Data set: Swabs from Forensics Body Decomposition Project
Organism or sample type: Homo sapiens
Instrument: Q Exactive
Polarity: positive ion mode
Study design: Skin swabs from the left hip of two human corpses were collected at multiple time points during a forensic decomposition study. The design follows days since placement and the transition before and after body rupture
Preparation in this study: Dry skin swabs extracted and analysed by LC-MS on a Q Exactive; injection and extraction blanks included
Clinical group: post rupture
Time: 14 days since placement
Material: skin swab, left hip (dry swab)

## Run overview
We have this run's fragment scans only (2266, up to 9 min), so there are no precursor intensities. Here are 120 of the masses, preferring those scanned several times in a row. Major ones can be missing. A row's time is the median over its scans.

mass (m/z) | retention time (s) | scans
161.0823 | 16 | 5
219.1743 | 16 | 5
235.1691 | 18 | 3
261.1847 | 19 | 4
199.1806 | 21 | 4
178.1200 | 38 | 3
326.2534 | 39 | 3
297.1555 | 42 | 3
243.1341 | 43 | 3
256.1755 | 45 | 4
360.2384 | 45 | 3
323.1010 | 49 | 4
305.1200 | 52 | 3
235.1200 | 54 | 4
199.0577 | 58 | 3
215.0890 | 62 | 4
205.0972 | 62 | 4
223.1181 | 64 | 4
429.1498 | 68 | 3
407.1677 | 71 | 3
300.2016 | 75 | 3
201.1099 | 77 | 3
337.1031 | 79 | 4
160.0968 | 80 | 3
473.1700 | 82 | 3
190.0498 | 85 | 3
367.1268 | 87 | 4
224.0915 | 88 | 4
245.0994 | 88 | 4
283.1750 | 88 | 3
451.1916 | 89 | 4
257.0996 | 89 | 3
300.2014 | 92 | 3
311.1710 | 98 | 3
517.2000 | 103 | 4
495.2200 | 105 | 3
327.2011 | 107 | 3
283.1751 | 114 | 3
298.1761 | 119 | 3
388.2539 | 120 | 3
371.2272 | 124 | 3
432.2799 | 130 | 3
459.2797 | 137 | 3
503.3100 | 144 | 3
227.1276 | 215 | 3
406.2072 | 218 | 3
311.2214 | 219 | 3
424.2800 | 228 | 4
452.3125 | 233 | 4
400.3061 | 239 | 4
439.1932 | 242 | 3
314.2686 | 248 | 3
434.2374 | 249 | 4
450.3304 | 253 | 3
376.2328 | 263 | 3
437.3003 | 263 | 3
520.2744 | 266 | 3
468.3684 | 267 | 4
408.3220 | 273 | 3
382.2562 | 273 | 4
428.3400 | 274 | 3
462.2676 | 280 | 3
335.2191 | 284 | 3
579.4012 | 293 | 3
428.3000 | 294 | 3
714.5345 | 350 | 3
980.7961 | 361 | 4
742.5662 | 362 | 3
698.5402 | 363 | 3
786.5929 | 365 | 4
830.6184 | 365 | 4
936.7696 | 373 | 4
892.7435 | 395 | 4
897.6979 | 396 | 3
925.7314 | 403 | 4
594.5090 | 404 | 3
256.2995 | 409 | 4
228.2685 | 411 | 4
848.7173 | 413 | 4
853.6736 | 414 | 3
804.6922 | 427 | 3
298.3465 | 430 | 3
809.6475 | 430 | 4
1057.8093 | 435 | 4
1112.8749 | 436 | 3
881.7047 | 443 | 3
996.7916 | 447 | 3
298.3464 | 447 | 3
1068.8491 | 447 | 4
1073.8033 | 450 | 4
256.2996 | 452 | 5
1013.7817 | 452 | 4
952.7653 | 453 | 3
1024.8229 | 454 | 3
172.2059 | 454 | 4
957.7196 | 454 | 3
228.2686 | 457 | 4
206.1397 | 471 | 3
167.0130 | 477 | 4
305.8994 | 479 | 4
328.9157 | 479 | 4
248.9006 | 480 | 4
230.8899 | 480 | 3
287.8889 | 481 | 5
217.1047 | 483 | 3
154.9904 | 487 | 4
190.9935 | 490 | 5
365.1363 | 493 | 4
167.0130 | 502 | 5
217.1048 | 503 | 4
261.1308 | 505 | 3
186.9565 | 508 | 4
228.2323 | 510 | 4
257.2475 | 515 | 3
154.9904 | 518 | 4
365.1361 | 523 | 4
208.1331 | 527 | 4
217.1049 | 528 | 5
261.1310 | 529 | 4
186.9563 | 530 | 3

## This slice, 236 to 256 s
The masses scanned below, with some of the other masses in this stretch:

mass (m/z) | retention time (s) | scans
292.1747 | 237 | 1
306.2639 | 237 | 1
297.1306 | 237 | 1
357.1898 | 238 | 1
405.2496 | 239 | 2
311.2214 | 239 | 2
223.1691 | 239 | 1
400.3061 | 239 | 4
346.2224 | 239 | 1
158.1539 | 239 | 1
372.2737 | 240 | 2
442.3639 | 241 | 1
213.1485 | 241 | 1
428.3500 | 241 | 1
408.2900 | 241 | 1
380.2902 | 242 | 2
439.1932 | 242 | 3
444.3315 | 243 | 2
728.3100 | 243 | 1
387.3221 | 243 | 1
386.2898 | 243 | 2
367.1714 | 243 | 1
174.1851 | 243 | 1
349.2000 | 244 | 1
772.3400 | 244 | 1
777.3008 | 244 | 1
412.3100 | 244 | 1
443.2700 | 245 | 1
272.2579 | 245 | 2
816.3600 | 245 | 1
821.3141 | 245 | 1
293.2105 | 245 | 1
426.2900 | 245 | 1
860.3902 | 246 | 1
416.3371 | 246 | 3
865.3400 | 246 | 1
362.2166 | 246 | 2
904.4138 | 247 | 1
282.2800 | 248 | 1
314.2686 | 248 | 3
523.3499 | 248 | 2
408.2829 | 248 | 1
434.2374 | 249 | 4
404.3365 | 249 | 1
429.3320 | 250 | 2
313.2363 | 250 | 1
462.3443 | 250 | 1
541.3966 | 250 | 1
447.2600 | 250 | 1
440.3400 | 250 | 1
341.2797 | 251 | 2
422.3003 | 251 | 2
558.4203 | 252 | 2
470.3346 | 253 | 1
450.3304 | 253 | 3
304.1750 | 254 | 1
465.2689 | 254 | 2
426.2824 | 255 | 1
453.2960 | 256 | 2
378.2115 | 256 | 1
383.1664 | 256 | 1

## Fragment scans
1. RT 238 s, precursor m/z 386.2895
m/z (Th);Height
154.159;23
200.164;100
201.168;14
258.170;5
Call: Tentative composition C21H40NO5+. Confidence 0.59.
Fragment ions:
258.170 = C13H24NO4+
200.164 = C11H22NO2+
154.159 = C10H20N+

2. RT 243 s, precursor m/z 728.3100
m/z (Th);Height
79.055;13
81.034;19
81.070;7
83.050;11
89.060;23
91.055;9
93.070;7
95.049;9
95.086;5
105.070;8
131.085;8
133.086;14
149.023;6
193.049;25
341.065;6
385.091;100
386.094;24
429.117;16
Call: C34H50NO16+; most likely C34H46O16 as [M+NH4]+. No structure assigned. Confidence 0.83.
Candidates for C34H46O16 [M+NH4]+, with the chance of each:
O=C(OCCOCCOCCOCCO)c1ccc(C(=O)OCCOC(=O)c2ccc(C(=O)OCCOCCOCCOCCO)cc2)cc1 (in silico) (0.10)
O=C(OCCOCCOCCOCCO)c1cccc(C(=O)OCCOC(=O)c2cccc(C(=O)OCCOCCOCCOCCO)c2)c1 (in silico) (0.03)
not listed (0.87)
Fragment ions:
385.091 = C20H17O8+
341.065 = C18H13O7+
193.049 = C10H9O4+
149.023 = C8H5O3+
131.085 = C10H11+
105.070 = C8H9+
95.086 = C7H11+
95.049 = C6H7O+
93.070 = C7H9+
91.055 = C7H7+
89.060 = C4H9O2+
83.050 = C5H7O+
81.070 = C6H9+
81.034 = C5H5O+
79.055 = C6H7+

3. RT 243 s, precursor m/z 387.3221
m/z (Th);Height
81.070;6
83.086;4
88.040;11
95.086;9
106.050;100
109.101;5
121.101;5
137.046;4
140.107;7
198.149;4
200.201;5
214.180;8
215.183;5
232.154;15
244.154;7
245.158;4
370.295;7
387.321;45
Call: A weak lead: FA 18:1 amide of serine, C21H39NO4, [M+NH4]+. Confidence 0.63.
Fragment ions:
387.321 = C21H43N2O4+ precursor
370.295 = C21H40NO4+ (loss of NH3)
244.154 = C12H22NO4+
232.154 = C11H22NO4+
214.180 = C12H24NO2+
200.201 = C12H26NO+
198.149 = C11H20NO2+
140.107 = C8H14NO+
121.101 = C9H13+
109.101 = C8H13+
106.050 = C3H8NO3+
95.086 = C7H11+
88.040 = C3H6NO2+
83.086 = C6H11+
81.070 = C6H9+

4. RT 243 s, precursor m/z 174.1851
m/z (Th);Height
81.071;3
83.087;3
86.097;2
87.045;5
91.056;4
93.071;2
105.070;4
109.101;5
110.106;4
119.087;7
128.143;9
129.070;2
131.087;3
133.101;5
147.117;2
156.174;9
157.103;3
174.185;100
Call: C10H24NO+; most likely C10H23NO as [M+H]+. No structure assigned.

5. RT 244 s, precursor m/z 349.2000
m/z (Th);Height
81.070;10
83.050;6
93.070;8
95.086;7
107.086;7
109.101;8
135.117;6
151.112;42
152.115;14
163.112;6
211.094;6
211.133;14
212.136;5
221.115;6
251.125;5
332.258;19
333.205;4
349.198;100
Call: By mass alone: 135.117 C10H15+, 109.101 C8H13+, 107.086 C8H11+, 95.086 C7H11+, 93.070 C7H9+, 83.050 C5H7O+, 81.070 C6H9+.

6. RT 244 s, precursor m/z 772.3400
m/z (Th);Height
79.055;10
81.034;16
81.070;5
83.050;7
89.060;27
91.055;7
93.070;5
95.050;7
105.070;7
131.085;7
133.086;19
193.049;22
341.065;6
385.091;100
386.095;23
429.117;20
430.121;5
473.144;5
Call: Tentative composition C36H54NO17+. Confidence 0.59.
Candidates for C36H50O17 [M+NH4]+, with the chance of each:
O=C(OCCOCCOCCOCCO)c1ccc(C(=O)OCCOCCOC(=O)c2ccc(C(=O)OCCOCCOCCOCCO)cc2)cc1 (in silico) (0.10)
not listed (0.90)
Fragment ions:
385.091 = C20H17O8+
341.065 = C18H13O7+
193.049 = C10H9O4+
131.085 = C10H11+
105.070 = C8H9+
95.050 = C6H7O+
93.070 = C7H9+
91.055 = C7H7+
89.060 = C4H9O2+
83.050 = C5H7O+
81.070 = C6H9+
81.034 = C5H5O+
79.055 = C6H7+

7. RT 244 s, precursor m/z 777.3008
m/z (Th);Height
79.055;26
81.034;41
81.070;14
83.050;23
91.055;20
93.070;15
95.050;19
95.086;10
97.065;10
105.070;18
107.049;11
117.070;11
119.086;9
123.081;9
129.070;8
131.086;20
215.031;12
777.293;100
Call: By mass alone: 131.086 C10H11+, 129.070 C10H9+, 119.086 C9H11+, 117.070 C9H9+, 107.049 C7H7O+, 105.070 C8H9+, 97.065 C6H9O+, 95.086 C7H11+, 95.050 C6H7O+, 93.070 C7H9+, 91.055 C7H7+, 83.050 C5H7O+, 81.070 C6H9+, 81.034 C5H5O+, 79.055 C6H7+. Often a marker: 91.055 (benzyl or tropylium); isomers are possible.

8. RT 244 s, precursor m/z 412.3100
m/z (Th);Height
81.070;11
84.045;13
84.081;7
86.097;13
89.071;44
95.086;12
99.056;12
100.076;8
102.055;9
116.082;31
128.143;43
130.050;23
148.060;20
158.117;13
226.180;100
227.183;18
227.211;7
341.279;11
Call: By mass alone: 130.050 C5H8NO3+, 128.143 C8H18N+, 102.055 C4H8NO2+, 100.076 C5H10NO+, 99.056 C4H7N2O+, 95.086 C7H11+, 89.071 C3H9N2O+, 86.097 C5H12N+, 84.081 C5H10N+, 84.045 C4H6NO+, 81.070 C6H9+.

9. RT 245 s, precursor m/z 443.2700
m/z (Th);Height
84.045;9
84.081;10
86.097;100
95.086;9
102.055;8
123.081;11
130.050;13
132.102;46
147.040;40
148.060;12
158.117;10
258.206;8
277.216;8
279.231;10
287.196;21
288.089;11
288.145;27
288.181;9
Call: By mass alone: 130.050 C5H8NO3+, 102.055 C4H8NO2+, 95.086 C7H11+, 86.097 C5H12N+, 84.081 C5H10N+, 84.045 C4H6NO+. Often a marker: 86.097 (leucine or isoleucine immonium); isomers are possible.

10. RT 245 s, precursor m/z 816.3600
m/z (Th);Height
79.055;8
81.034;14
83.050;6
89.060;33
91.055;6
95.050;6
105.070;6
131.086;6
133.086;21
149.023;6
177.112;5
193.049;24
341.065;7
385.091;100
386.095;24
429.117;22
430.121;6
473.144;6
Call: C38H58NO18+; most likely C38H54O18 as [M+NH4]+. No structure assigned. Confidence 0.77.
Fragment ions:
429.117 = C22H21O9+
385.091 = C20H17O8+
341.065 = C18H13O7+
193.049 = C10H9O4+
177.112 = C8H17O4+
149.023 = C8H5O3+
131.086 = C10H11+
105.070 = C8H9+
95.050 = C6H7O+
91.055 = C7H7+
89.060 = C4H9O2+
83.050 = C5H7O+
81.034 = C5H5O+
79.055 = C6H7+

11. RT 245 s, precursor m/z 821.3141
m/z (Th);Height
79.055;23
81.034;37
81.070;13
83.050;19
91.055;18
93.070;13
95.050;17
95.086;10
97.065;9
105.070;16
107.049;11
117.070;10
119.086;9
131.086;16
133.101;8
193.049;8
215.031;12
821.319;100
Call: Comes out with scan 10, and the two masses fit one molecule, C38H54O18, as [M+NH4]+ there and [M+Na]+ here. The ion is then C38H54NaO18+.
Fragment ions:
821.319 = C38H54NaO18+ precursor
215.031 = C10H8NaO4+
193.049 = C10H9O4+
131.086 = C10H11+
119.086 = C9H11+
117.070 = C9H9+
107.049 = C7H7O+
105.070 = C8H9+
97.065 = C6H9O+
95.086 = C7H11+
95.050 = C6H7O+
93.070 = C7H9+
91.055 = C7H7+
83.050 = C5H7O+
81.070 = C6H9+
81.034 = C5H5O+
79.055 = C6H7+

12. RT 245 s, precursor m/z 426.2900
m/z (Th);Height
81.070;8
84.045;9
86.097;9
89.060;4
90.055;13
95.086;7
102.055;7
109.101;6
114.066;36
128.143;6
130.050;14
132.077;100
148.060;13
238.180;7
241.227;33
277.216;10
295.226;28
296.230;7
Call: By mass alone: 130.050 C5H8NO3+, 128.143 C8H18N+, 109.101 C8H13+, 102.055 C4H8NO2+, 95.086 C7H11+, 90.055 C3H8NO2+, 86.097 C5H12N+, 84.045 C4H6NO+, 81.070 C6H9+.

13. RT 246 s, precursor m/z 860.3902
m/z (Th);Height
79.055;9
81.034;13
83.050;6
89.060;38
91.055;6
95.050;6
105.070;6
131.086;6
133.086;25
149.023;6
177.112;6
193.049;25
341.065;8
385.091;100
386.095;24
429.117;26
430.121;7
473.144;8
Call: C40H62NO19+; most likely C40H58O19 as [M+NH4]+. No structure assigned. Confidence 0.79.
Fragment ions:
473.144 = C24H25O10+
429.117 = C22H21O9+
385.091 = C20H17O8+
341.065 = C18H13O7+
193.049 = C10H9O4+
177.112 = C8H17O4+
149.023 = C8H5O3+
131.086 = C10H11+
105.070 = C8H9+
95.050 = C6H7O+
91.055 = C7H7+
89.060 = C4H9O2+
83.050 = C5H7O+
81.034 = C5H5O+
79.055 = C6H7+

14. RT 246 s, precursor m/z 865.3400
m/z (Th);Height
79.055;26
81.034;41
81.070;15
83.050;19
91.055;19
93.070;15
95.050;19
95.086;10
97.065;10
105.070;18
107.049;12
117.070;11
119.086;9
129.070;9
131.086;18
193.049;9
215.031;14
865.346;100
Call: Elutes with scan 13, and together they fit one molecule, C40H58O19, as [M+NH4]+ there and [M+Na]+ here. The ion is then C40H58NaO19+.
Fragment ions:
865.346 = C40H58NaO19+ precursor
215.031 = C10H8NaO4+
193.049 = C10H9O4+
131.086 = C10H11+
129.070 = C10H9+
119.086 = C9H11+
117.070 = C9H9+
107.049 = C7H7O+
105.070 = C8H9+
97.065 = C6H9O+
95.086 = C7H11+
95.050 = C6H7O+
93.070 = C7H9+
91.055 = C7H7+
83.050 = C5H7O+
81.070 = C6H9+
81.034 = C5H5O+
79.055 = C6H7+

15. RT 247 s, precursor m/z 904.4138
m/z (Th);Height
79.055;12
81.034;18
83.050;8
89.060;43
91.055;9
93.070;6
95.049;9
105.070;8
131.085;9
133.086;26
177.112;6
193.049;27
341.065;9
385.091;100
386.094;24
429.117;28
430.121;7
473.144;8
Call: Tentative composition C42H66NO20+. Confidence 0.68.
Fragment ions:
473.144 = C24H25O10+
429.117 = C22H21O9+
385.091 = C20H17O8+
341.065 = C18H13O7+
193.049 = C10H9O4+
177.112 = C8H17O4+
131.085 = C10H11+
105.070 = C8H9+
95.049 = C6H7O+
93.070 = C7H9+
91.055 = C7H7+
89.060 = C4H9O2+
83.050 = C5H7O+
81.034 = C5H5O+
79.055 = C6H7+

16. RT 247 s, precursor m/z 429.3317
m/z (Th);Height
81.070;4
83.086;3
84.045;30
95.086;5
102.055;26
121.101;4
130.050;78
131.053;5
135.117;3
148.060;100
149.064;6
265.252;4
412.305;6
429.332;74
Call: A weak lead: FA 18:1 amide of glutamic acid, C23H41NO5, [M+NH4]+. Confidence 0.62.
Fragment ions:
429.332 = C23H45N2O5+ precursor
412.305 = C23H42NO5+ (loss of NH3)
148.060 = C5H10NO4+
130.050 = C5H8NO3+
121.101 = C9H13+
102.055 = C4H8NO2+
95.086 = C7H11+
84.045 = C4H6NO+

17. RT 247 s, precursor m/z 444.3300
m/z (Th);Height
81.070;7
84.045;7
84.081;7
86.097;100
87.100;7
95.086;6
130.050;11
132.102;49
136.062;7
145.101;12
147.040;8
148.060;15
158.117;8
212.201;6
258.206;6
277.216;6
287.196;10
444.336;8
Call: C24H46NO6+; most likely C24H45NO6 as [M+H]+. No structure assigned. Confidence 0.82. Likely class: Carboxylic acids and derivatives.
Fragment ions:
444.336 = C24H46NO6+ precursor
258.206 = C14H28NO3+
212.201 = C13H26NO+
158.117 = C8H16NO2+
148.060 = C5H10NO4+
145.101 = C11H13+
136.062 = C4H10NO4+
132.102 = C6H14NO2+
130.050 = C5H8NO3+
95.086 = C7H11+
86.097 = C5H12N+
84.081 = C5H10N+
84.045 = C4H6NO+
81.070 = C6H9+

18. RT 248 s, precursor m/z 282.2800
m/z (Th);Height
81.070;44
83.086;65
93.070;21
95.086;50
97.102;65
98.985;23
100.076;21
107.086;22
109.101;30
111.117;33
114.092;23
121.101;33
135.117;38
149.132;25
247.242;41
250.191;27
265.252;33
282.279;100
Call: A weak lead: FA 18:1 amide, C18H35NO, [M+H]+. Confidence 0.62.
Fragment ions:
282.279 = C18H36NO+ precursor
265.252 = C18H33O+ (loss of NH3)
247.242 = C18H31+ (loss of H2O + NH3)
149.132 = C11H17+
135.117 = C10H15+
121.101 = C9H13+
114.092 = C6H12NO+
111.117 = C8H15+
109.101 = C8H13+
107.086 = C8H11+
100.076 = C5H10NO+
97.102 = C7H13+
95.086 = C7H11+
93.070 = C7H9+
83.086 = C6H11+
81.070 = C6H9+

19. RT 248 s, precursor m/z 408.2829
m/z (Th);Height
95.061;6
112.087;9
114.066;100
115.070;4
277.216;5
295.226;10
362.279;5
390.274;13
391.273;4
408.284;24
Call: Mass differences fit H2O to 390.274. By mass alone: 95.061 C5H7N2+. Candidate ion formulas, none certain: C22H38N3O4+ 0.34.

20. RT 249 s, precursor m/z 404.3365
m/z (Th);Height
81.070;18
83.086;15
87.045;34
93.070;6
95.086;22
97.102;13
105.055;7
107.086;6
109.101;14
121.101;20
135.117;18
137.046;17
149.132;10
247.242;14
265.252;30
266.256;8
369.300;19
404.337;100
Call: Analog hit: MG 18:1 | [M+NH4]+ | delta +30.0106 | +CH2O. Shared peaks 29, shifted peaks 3. That gives C22H42O5 ([M+NH4]+). Treat the relationship as a lead only.
Fragment ions:
404.337 = C22H46NO5+ precursor
369.300 = C22H41O4+ (loss of H2O + NH3)
149.132 = C11H17+
135.117 = C10H15+
121.101 = C9H13+
109.101 = C8H13+
107.086 = C8H11+
105.055 = C4H9O3+
97.102 = C7H13+
95.086 = C7H11+
93.070 = C7H9+
83.086 = C6H11+
81.070 = C6H9+

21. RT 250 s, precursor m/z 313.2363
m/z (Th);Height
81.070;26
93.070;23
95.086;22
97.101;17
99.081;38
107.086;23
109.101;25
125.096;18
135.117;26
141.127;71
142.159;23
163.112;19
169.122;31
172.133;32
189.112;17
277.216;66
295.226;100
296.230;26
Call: The ion is C18H33O4+. Confidence 1.00.
Fragment ions:
295.226 = C18H31O3+ (loss of H2O)
277.216 = C18H29O2+ (loss of 2 H2O)
189.112 = C9H17O4+
169.122 = C10H17O2+
163.112 = C11H15O+
141.127 = C9H17O+
135.117 = C10H15+
125.096 = C8H13O+
109.101 = C8H13+
107.086 = C8H11+
99.081 = C6H11O+
97.101 = C7H13+
95.086 = C7H11+
93.070 = C7H9+
81.070 = C6H9+

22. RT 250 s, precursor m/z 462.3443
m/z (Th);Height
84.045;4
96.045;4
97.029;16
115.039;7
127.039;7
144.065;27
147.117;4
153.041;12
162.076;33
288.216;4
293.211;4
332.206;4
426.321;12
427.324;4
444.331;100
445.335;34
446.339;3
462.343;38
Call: C24H48NO7+; most likely C24H47NO7 as [M+H]+. No structure assigned. Confidence 0.97.
Fragment ions:
462.343 = C24H48NO7+ precursor
444.331 = C24H46NO6+ (loss of H2O)
426.321 = C24H44NO5+ (loss of 2 H2O)
332.206 = C16H30NO6+
288.216 = C15H30NO4+
162.076 = C6H12NO4+
153.041 = C4H9O6+
144.065 = C6H10NO3+
127.039 = C6H7O3+
115.039 = C5H7O3+
97.029 = C5H5O2+

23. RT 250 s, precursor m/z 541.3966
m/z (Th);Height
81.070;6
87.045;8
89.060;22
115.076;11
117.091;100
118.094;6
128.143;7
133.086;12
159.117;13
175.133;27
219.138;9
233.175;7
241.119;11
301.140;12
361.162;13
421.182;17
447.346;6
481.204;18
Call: [M+H]+ of C27H56O10, probably PPG (9), CC(O)COC(C)COC(C)COC(C)COC(C)COC(C)COC(C)COC(C)COC(C)CO. Confidence 0.83.
Candidates for C27H56O10 [M+H]+, with the chance of each:
PPG (9), CC(O)COC(C)COC(C)COC(C)COC(C)COC(C)COC(C)COC(C)COC(C)CO (0.83)
not listed (0.17)
Fragment ions:
233.175 = C12H25O4+
219.138 = C14H19O2+
175.133 = C9H19O3+
159.117 = C12H15+
117.091 = C6H13O2+
115.076 = C6H11O2+
89.060 = C4H9O2+ (*COC(C)CO)
87.045 = C4H7O2+
81.070 = C6H9+

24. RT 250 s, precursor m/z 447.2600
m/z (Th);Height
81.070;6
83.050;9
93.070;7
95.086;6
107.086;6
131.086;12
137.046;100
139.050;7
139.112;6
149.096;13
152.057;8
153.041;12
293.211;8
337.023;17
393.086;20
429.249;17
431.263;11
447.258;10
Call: Mass differences fit H2O to 429.249. By mass alone: 139.050 C6H7N2O2+, 131.086 C10H11+, 107.086 C8H11+, 95.086 C7H11+, 93.070 C7H9+, 83.050 C5H7O+, 81.070 C6H9+. Candidate ion formulas, none certain: C23H35N4O5+ 0.30.

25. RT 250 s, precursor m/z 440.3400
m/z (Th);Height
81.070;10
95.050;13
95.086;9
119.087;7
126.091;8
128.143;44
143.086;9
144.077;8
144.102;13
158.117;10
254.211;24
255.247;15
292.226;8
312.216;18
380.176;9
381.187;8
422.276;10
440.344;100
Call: By mass alone: 144.077 C5H10N3O2+, 143.086 C11H11+, 128.143 C8H18N+, 95.086 C7H11+, 95.050 C6H7O+, 81.070 C6H9+.

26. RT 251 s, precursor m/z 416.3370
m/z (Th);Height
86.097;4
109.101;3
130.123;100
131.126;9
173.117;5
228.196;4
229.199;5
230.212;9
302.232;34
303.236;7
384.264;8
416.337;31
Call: Candidate ion formulas, none certain: C23H46NO5+ 0.89. The first would be C23H45NO5 as [M+H]+. Assuming C23H46NO5+: assigned product ions: 302.232 C16H32NO4+, 230.212 C13H28NO2+, 228.196 C13H26NO2+, 173.117 C9H17O3+, 130.123 C7H16NO+.

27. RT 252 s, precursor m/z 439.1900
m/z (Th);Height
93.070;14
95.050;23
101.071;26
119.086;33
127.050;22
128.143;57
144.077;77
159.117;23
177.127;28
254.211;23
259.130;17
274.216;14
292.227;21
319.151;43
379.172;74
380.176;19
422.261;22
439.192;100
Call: By mass alone: 159.117 C12H15+, 144.077 C5H10N3O2+, 128.143 C8H18N+, 127.050 C5H7N2O2+, 119.086 C9H11+, 101.071 C4H9N2O+, 95.050 C6H7O+, 93.070 C7H9+.

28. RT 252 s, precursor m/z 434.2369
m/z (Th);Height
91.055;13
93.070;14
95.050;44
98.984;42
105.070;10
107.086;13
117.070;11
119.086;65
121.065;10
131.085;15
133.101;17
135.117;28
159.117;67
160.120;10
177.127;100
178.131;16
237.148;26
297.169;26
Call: C20H36NO9+; most likely C20H32O9 as [M+NH4]+. No structure assigned. Confidence 0.97. Likely class: Carboxylic acids and derivatives.
Fragment ions:
297.169 = C16H25O5+
237.148 = C14H21O3+
177.127 = C12H17O+
159.117 = C12H15+
135.117 = C10H15+
131.085 = C10H11+
121.065 = C8H9O+
119.086 = C9H11+
117.070 = C9H9+
107.086 = C8H11+
105.070 = C8H9+
95.050 = C6H7O+
93.070 = C7H9+
91.055 = C7H7+

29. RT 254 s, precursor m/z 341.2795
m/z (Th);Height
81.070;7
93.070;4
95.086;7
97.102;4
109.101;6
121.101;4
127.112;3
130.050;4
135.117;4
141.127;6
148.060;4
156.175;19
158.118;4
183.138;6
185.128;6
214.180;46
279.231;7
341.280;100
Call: C19H37N2O3+; most likely C19H36N2O3 as [M+H]+. No structure assigned. A better scan would help confirm this. Confidence 0.72.
Fragment ions:
341.280 = C19H37N2O3+ precursor
279.231 = C18H31O2+ (loss of CH6N2O)
214.180 = C12H24NO2+
185.128 = C9H17N2O2+
183.138 = C11H19O2+
158.118 = C8H16NO2+
156.175 = C10H22N+
141.127 = C9H17O+
135.117 = C10H15+
130.050 = C5H8NO3+
127.112 = C8H15O+
121.101 = C9H13+
109.101 = C8H13+
97.102 = C7H13+
95.086 = C7H11+
93.070 = C7H9+
81.070 = C6H9+

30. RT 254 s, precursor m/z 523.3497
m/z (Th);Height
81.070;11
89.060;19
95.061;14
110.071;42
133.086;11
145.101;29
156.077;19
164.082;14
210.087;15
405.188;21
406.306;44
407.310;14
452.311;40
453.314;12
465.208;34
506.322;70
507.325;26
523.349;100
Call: Candidate ion formulas, none certain: C27H47N4O6+ 0.52. The first would be C27H46N4O6 as [M+H]+. Assuming C27H47N4O6+: fragment formulas: 506.322 C27H44N3O6+, 452.311 C24H42N3O5+, 406.306 C23H40N3O3+, 210.087 C9H12N3O3+, 164.082 C8H10N3O+, 156.077 C6H10N3O2+, 145.101 C11H13+, 110.071 C5H8N3+, 95.061 C5H7N2+, 81.070 C6H9+.

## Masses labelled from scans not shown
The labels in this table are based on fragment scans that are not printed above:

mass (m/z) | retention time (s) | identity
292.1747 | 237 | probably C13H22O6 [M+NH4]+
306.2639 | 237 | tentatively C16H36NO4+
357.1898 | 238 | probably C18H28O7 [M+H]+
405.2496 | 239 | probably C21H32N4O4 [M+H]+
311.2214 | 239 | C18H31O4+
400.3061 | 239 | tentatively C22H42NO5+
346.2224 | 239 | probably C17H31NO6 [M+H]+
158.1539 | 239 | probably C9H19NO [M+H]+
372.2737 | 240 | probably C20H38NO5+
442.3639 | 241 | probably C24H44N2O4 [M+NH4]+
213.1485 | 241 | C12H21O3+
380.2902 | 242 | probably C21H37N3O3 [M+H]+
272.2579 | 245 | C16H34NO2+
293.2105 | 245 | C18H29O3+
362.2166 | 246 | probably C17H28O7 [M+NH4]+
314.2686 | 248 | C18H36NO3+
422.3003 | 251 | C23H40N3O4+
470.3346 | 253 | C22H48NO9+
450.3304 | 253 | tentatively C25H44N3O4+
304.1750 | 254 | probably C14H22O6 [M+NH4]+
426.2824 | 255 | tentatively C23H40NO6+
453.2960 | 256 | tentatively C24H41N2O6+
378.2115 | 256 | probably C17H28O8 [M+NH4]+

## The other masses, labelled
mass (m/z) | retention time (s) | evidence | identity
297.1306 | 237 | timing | probably [M+Na]+ of the molecule that gives 292.1747 (C13H22O6)
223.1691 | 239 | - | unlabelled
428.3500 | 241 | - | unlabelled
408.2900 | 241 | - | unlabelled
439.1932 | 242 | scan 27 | unlabelled
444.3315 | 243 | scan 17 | probably C24H45NO6 [M+H]+
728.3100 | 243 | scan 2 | probably C34H46O16 [M+NH4]+
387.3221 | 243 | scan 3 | tentatively FA 18:1 amide of serine, C21H39NO4 [M+NH4]+
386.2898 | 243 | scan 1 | tentatively C21H40NO5+
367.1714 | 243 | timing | probably [M+Na]+ of the molecule that gives 362.2166 (C17H28O7)
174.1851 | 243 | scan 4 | probably C10H23NO [M+H]+
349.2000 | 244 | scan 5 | unlabelled
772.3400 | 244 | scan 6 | tentatively C36H54NO17+
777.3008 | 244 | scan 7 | unlabelled
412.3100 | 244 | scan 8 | unlabelled
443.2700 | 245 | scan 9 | unlabelled
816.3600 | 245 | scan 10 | probably C38H54O18 [M+NH4]+
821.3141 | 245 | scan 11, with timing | probably [M+Na]+ of the molecule that gives 816.3600 (C38H54O18)
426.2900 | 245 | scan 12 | unlabelled
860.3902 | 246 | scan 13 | probably C40H58O19 [M+NH4]+
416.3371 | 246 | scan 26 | unlabelled
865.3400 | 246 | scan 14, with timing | probably [M+Na]+ of the molecule that gives 860.3902 (C40H58O19)
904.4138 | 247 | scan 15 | tentatively C42H66NO20+
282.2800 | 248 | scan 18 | tentatively FA 18:1 amide, C18H35NO [M+H]+, usually a lab contaminant
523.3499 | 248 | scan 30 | unlabelled
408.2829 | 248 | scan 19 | unlabelled
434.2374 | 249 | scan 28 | probably C20H32O9 [M+NH4]+
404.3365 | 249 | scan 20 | probably C22H42O5 [M+NH4]+
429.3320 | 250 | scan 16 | tentatively FA 18:1 amide of glutamic acid, C23H41NO5 [M+NH4]+
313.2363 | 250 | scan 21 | C18H33O4+
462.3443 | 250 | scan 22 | probably C24H47NO7 [M+H]+
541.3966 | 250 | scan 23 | likely PPG (9), C27H56O10 [M+H]+, usually a lab contaminant
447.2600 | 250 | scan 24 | unlabelled
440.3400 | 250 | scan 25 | unlabelled
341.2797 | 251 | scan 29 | probably C19H36N2O3 [M+H]+
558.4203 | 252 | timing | probably [M+NH4]+ of the molecule that gives 541.3966 (likely PPG (9)), usually a lab contaminant
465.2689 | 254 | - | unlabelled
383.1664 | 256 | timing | probably [M+Na]+ of the molecule that gives 378.2115 (C17H28O8)

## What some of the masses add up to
- At 237 s, 2 masses probably come from one molecule, C13H22O6: 292.1747 [M+NH4]+ and 297.1306 [M+Na]+.
- At 245 s, 2 masses probably come from one molecule, C38H54O18: 816.3600 [M+NH4]+ and 821.3141 [M+Na]+.
- At 246 s, 2 masses probably come from one molecule, C40H58O19: 860.3902 [M+NH4]+ and 865.3400 [M+Na]+.
- At 246 s, 2 masses probably come from one molecule, C17H28O7: 362.2166 [M+NH4]+ and 367.1714 [M+Na]+.
- At 250 s, 2 masses probably come from one molecule, likely PPG (9) (C27H56O10), usually a lab contaminant: 541.3966 [M+H]+ and 558.4203 [M+NH4]+.
- At 256 s, 2 masses probably come from one molecule, C17H28O8: 378.2115 [M+NH4]+ and 383.1664 [M+Na]+.